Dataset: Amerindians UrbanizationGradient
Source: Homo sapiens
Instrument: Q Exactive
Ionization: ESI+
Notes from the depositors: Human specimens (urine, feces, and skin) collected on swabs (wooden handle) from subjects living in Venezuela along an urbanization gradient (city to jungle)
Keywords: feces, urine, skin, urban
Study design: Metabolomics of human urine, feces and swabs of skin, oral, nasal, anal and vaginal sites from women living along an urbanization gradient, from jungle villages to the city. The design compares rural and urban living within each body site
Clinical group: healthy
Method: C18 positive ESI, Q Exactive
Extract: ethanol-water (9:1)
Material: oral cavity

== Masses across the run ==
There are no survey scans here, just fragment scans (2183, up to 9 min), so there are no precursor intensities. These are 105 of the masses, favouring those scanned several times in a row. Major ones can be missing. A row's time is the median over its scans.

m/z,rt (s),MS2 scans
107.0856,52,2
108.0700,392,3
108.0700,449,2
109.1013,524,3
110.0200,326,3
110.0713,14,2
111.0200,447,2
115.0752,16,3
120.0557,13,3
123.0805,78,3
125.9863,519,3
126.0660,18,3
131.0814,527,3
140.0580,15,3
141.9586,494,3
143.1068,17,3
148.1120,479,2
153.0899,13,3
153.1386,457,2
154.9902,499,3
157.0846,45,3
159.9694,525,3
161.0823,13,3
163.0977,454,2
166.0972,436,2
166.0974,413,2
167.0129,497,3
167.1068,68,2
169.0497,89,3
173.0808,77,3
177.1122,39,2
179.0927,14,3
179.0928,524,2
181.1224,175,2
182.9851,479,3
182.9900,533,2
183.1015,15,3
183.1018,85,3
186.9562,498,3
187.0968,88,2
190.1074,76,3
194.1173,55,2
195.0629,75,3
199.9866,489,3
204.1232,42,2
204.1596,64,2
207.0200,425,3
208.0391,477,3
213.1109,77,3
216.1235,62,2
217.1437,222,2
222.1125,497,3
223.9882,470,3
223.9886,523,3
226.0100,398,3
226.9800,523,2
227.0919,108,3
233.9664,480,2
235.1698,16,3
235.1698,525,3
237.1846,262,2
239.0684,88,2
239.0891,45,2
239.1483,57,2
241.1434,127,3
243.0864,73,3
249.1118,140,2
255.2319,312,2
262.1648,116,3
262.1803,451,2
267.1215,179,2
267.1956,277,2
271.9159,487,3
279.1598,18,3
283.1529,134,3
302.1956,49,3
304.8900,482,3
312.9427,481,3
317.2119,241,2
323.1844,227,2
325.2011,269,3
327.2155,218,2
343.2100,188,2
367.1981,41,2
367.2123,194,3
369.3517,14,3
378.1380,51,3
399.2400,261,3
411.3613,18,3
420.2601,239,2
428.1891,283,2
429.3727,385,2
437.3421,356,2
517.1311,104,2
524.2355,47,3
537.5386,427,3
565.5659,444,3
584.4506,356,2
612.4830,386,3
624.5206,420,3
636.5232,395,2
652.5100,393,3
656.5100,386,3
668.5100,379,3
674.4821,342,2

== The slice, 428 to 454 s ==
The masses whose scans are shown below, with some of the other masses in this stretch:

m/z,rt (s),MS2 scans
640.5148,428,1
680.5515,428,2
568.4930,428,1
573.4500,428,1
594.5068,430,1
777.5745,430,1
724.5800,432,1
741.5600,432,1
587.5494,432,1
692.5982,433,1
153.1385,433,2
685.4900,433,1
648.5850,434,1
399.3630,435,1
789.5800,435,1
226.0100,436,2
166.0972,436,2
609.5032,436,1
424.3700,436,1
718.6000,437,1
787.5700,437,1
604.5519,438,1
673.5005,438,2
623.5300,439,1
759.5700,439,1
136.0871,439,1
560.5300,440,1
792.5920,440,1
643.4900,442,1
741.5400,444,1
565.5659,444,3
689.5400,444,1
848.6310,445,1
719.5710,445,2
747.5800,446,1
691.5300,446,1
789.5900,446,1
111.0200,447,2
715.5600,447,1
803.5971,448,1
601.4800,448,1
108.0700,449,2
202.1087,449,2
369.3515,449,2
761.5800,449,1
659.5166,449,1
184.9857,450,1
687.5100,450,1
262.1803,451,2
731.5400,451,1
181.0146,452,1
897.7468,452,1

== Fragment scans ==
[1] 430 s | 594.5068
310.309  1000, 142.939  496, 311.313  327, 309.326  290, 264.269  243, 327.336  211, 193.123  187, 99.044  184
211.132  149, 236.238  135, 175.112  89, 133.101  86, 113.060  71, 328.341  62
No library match. Formula: undetermined.

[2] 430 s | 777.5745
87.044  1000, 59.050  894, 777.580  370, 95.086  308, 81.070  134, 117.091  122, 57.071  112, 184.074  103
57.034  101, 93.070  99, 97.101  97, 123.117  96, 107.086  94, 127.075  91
Tentative composition C44H83NaO7P+. This ion alone may not settle the call. Estimated probability 0.87.
Annotated peaks: 57.034 C3H5O+ | 57.071 C4H9+ | 59.050 C3H7O+ | 81.070 C6H9+ | 87.044 C4H7O2+ | 93.070 C7H9+ | 95.086 C7H11+ | 97.101 C7H13+ | 107.086 C8H11+ | 117.091 C6H13O2+ | 123.117 C9H15+ | 127.075 C7H11O2+ | 777.580 precursor

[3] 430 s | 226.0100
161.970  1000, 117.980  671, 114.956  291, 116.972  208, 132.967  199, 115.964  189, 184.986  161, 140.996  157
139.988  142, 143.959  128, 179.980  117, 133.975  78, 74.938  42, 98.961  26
Reads as inorganic or metal-containing ion. Estimated probability 0.80.

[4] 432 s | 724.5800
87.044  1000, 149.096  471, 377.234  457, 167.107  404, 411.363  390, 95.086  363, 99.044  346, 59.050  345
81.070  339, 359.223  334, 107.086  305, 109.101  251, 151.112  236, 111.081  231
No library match. Formula: undetermined. Fragments with one fitting formula: 151.112 C10H15O+, 109.101 C8H13+, 107.086 C8H11+, 95.086 C7H11+, 87.044 C4H7O2+, 81.070 C6H9+, 59.050 C3H7O+.

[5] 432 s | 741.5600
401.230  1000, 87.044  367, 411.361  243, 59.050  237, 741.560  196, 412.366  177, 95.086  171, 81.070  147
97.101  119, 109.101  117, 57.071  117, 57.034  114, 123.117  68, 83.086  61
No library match. Formula candidates: C41H77N2O9+, score 0.09. Fragments with one fitting formula: 123.117 C9H15+, 109.101 C8H13+, 97.101 C7H13+, 95.086 C7H11+, 87.044 C4H7O2+, 83.086 C6H11+, 81.070 C6H9+, 59.050 C3H7O+, 57.071 C4H9+, 57.034 C3H5O+.

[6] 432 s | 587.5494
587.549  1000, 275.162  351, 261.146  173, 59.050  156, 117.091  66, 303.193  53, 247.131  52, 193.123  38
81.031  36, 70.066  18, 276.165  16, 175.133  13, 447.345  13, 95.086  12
Ion formula C36H72N2NaO2+; adduct and structure open. This ion alone may not settle the call.

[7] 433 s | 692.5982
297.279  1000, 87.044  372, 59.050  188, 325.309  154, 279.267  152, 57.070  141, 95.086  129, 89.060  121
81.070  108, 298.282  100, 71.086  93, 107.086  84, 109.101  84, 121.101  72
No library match. Formula candidates: C46H78NO3+, score 0.69. The first would be C46H74O3 as [M+NH4]+. Assuming C46H78NO3+: peaks explained: 325.309 C21H41O2+, 297.279 C19H37O2+, 279.267 C19H35O+, 109.101 C8H13+, 107.086 C8H11+, 95.086 C7H11+, 87.044 C4H7O2+, 81.070 C6H9+, 71.086 C5H11+, 59.050 C3H7O+, 57.070 C4H9+.

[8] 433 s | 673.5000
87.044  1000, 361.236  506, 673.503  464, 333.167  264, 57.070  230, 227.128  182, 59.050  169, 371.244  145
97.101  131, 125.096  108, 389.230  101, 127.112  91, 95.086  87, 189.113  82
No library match. Formula candidates: C36H69N2O9+, score 0.09. Fragments with one fitting formula: 97.101 C7H13+, 95.086 C7H11+, 87.044 C4H7O2+, 59.050 C3H7O+, 57.070 C4H9+.

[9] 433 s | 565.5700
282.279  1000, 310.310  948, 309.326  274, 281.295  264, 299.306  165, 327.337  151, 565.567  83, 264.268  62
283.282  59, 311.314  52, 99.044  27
Likely N-[2-(hexadecanoylamino)ethyl]octadecanamide, CCCCCCCCCCCCCCCCCC(=O)NCCNC(=O)CCCCCCCCCCCCCCC or a close isomer (C36H72N2O2, [M+H]+). Estimated probability 0.73. Likely class: Fatty Acyls.
Annotated peaks: 264.268 C18H34N+ | 281.295 C18H37N2+ | 282.279 C18H36NO+ | 299.306 C18H39N2O+ | 309.326 C20H41N2+ | 310.310 C20H40NO+ | 327.337 C20H43N2O+ | 565.567 precursor

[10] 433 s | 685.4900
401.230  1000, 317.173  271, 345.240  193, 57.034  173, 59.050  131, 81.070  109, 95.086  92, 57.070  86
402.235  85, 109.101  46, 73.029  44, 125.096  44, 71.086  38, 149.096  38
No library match. Formula: undetermined. Fragments with one fitting formula: 95.086 C7H11+, 81.070 C6H9+, 59.050 C3H7O+, 57.070 C4H9+, 57.034 C3H5O+.

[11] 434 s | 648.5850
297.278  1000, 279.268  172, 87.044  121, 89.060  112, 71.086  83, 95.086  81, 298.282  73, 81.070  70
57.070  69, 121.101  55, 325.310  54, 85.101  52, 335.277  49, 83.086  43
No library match. Formula: undetermined. Fragments with one fitting formula: 95.086 C7H11+, 89.060 C4H9O2+, 87.044 C4H7O2+, 85.101 C6H13+, 81.070 C6H9+, 71.086 C5H11+, 57.070 C4H9+.

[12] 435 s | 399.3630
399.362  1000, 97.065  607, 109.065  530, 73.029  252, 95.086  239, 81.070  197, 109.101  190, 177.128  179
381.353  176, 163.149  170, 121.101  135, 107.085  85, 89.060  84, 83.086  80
[M+H]+ of C28H46O; best candidate, uncertain: campest-4-en-3-one, CC(C)C(C)CCC(C)C1CCC2C3CCC4=CC(=O)CCC4(C)C3CCC12C. Estimated probability 0.65. Likely class: Steroids and steroid derivatives.
Candidates for C28H46O [M+H]+, with the chance of each: campest-4-en-3-one, CC(C)C(C)CCC(C)C1CCC2C3CCC4=CC(=O)CCC4(C)C3CCC12C (65%) | CCC(C)CCCC(C)C1CCC2C3CCC4=CC(=O)CCC4(C)C3CCC12C (3%) | none of these (32%)
Annotated peaks: 81.070 C6H9+ | 83.086 C6H11+ | 95.086 C7H11+ | 97.065 C6H9O+ | 107.085 C8H11+ | 109.065 C7H9O+ | 109.101 C8H13+ | 163.149 C12H19+ | 177.128 C12H17O+ | 381.353 C28H45+ (H2O lost) | 399.362 precursor

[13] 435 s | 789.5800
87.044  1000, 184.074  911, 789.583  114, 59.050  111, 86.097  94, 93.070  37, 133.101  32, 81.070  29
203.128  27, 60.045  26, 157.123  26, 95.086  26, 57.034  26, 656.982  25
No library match. Formula: undetermined. Fragments with one fitting formula: 87.044 C4H7O2+, 86.097 C5H12N+, 59.050 C3H7O+.

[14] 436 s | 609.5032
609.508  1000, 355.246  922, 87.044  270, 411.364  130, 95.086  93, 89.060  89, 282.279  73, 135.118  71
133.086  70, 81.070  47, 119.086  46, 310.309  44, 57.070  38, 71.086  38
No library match. Formula: undetermined. Fragments with one fitting formula: 135.118 C10H15+, 95.086 C7H11+, 89.060 C4H9O2+, 87.044 C4H7O2+, 81.070 C6H9+.

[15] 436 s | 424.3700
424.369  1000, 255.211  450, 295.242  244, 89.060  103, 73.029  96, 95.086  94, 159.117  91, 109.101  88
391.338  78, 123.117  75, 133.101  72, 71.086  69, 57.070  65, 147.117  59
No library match. Formula: undetermined. Fragments with one fitting formula: 159.117 C12H15+, 147.117 C11H15+, 123.117 C9H15+, 109.101 C8H13+, 95.086 C7H11+, 89.060 C4H9O2+, 73.029 C3H5O2+, 71.086 C5H11+, 57.070 C4H9+. Commonly read as 89.060 (polyethylene glycol unit), though other structures fit.

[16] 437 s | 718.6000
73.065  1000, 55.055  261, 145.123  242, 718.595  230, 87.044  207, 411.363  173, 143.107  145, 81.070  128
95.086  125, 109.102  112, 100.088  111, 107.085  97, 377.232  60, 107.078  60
Tentative composition C42H81NNaO6+. This ion alone may not settle the call. Estimated probability 0.60.
Annotated peaks: 55.055 C4H7+ | 73.065 C4H9O+ | 81.070 C6H9+ | 87.044 C4H7O2+ | 95.086 C7H11+ | 107.085 C8H11+ | 109.102 C8H13+ | 143.107 C8H15O2+ | 145.123 C8H17O2+ | 411.363 C27H48NaO+ | 718.595 precursor

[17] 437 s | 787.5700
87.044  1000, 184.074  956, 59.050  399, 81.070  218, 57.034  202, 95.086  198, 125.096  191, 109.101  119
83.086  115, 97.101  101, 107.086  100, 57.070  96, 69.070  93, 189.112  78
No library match. Formula: undetermined. Fragments with one fitting formula: 109.101 C8H13+, 107.086 C8H11+, 97.101 C7H13+, 95.086 C7H11+, 87.044 C4H7O2+, 83.086 C6H11+, 81.070 C6H9+, 69.070 C5H9+, 59.050 C3H7O+, 57.070 C4H9+, 57.034 C3H5O+.

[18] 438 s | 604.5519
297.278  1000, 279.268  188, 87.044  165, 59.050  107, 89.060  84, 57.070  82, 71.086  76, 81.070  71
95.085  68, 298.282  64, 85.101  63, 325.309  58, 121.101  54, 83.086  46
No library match. Formula candidates: C35H74NO6+, score 0.53. The first would be C35H70O6 as [M+NH4]+. Assuming C35H74NO6+: peaks explained: 325.309 C21H41O2+, 297.278 C19H37O2+, 279.268 C19H35O+, 95.085 C7H11+, 87.044 C4H7O2+, 85.101 C6H13+, 83.086 C6H11+, 81.070 C6H9+, 71.086 C5H11+, 59.050 C3H7O+, 57.070 C4H9+.

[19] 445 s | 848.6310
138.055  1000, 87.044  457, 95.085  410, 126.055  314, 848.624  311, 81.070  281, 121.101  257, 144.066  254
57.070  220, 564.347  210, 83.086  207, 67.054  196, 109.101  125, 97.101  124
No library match. Formula: undetermined. Fragments with one fitting formula: 144.066 C6H10NO3+, 109.101 C8H13+, 97.101 C7H13+, 95.085 C7H11+, 87.044 C4H7O2+, 83.086 C6H11+, 81.070 C6H9+, 67.054 C5H7+, 57.070 C4H9+.

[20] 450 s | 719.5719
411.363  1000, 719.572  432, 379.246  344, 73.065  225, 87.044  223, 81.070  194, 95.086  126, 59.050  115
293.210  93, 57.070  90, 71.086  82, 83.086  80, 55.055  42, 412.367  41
Tentative composition C39H80N2O7P+. A better scan would help confirm this. Estimated probability 0.74.
Annotated peaks: 55.055 C4H7+ | 57.070 C4H9+ | 59.050 C3H7O+ | 71.086 C5H11+ | 73.065 C4H9O+ | 81.070 C6H9+ | 83.086 C6H11+ | 87.044 C4H7O2+ | 95.086 C7H11+ | 719.572 precursor

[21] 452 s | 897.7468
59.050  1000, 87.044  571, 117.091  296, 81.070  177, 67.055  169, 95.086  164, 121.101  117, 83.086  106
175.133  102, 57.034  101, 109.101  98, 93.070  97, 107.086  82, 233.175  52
Tentative composition C55H102NaO7+. Estimated probability 0.51.
Annotated peaks: 57.034 C3H5O+ | 59.050 C3H7O+ | 67.055 C5H7+ | 81.070 C6H9+ | 83.086 C6H11+ | 87.044 C4H7O2+ | 93.070 C7H9+ | 95.086 C7H11+ | 107.086 C8H11+ | 109.101 C8H13+ | 117.091 C6H13O2+ | 175.133 C9H19O3+ | 233.175 C12H25O4+

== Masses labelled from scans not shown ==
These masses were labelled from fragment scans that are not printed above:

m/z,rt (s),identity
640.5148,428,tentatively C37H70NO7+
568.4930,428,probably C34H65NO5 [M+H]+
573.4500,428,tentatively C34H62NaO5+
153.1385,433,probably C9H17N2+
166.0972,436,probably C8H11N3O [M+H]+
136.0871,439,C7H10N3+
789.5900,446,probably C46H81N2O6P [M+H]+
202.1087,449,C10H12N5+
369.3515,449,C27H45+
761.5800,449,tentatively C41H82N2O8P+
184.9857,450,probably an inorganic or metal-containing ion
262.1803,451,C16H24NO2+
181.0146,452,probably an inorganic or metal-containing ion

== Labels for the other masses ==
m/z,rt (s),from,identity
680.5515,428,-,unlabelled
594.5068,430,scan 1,unlabelled
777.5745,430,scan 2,tentatively C44H83NaO7P+
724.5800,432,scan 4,unlabelled
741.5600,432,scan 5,unlabelled
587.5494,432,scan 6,probably C36H72N2NaO2+
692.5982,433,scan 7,unlabelled
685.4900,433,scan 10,unlabelled
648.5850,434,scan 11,unlabelled
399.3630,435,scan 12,"tentatively campest-4-en-3-one, C28H46O [M+H]+"
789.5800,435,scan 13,unlabelled
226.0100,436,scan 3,probably an inorganic or metal-containing ion
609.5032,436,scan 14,unlabelled
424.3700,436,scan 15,unlabelled
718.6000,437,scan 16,tentatively C42H81NNaO6+
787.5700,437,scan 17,unlabelled
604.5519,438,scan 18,unlabelled
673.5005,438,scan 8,unlabelled
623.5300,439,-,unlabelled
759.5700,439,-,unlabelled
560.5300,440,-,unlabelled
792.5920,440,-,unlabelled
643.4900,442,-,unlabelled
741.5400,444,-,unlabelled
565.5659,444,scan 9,"likely N-[2-(hexadecanoylamino)ethyl]octadecanamide or an isomer, C36H72N2O2 [M+H]+, usually a lab contaminant"
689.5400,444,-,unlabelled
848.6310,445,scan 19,unlabelled
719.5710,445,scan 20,tentatively C39H80N2O7P+
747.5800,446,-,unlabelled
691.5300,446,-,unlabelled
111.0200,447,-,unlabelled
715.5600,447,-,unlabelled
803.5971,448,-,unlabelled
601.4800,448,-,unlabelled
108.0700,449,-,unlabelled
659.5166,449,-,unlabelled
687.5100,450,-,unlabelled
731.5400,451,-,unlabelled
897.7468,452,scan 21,tentatively C55H102NaO7+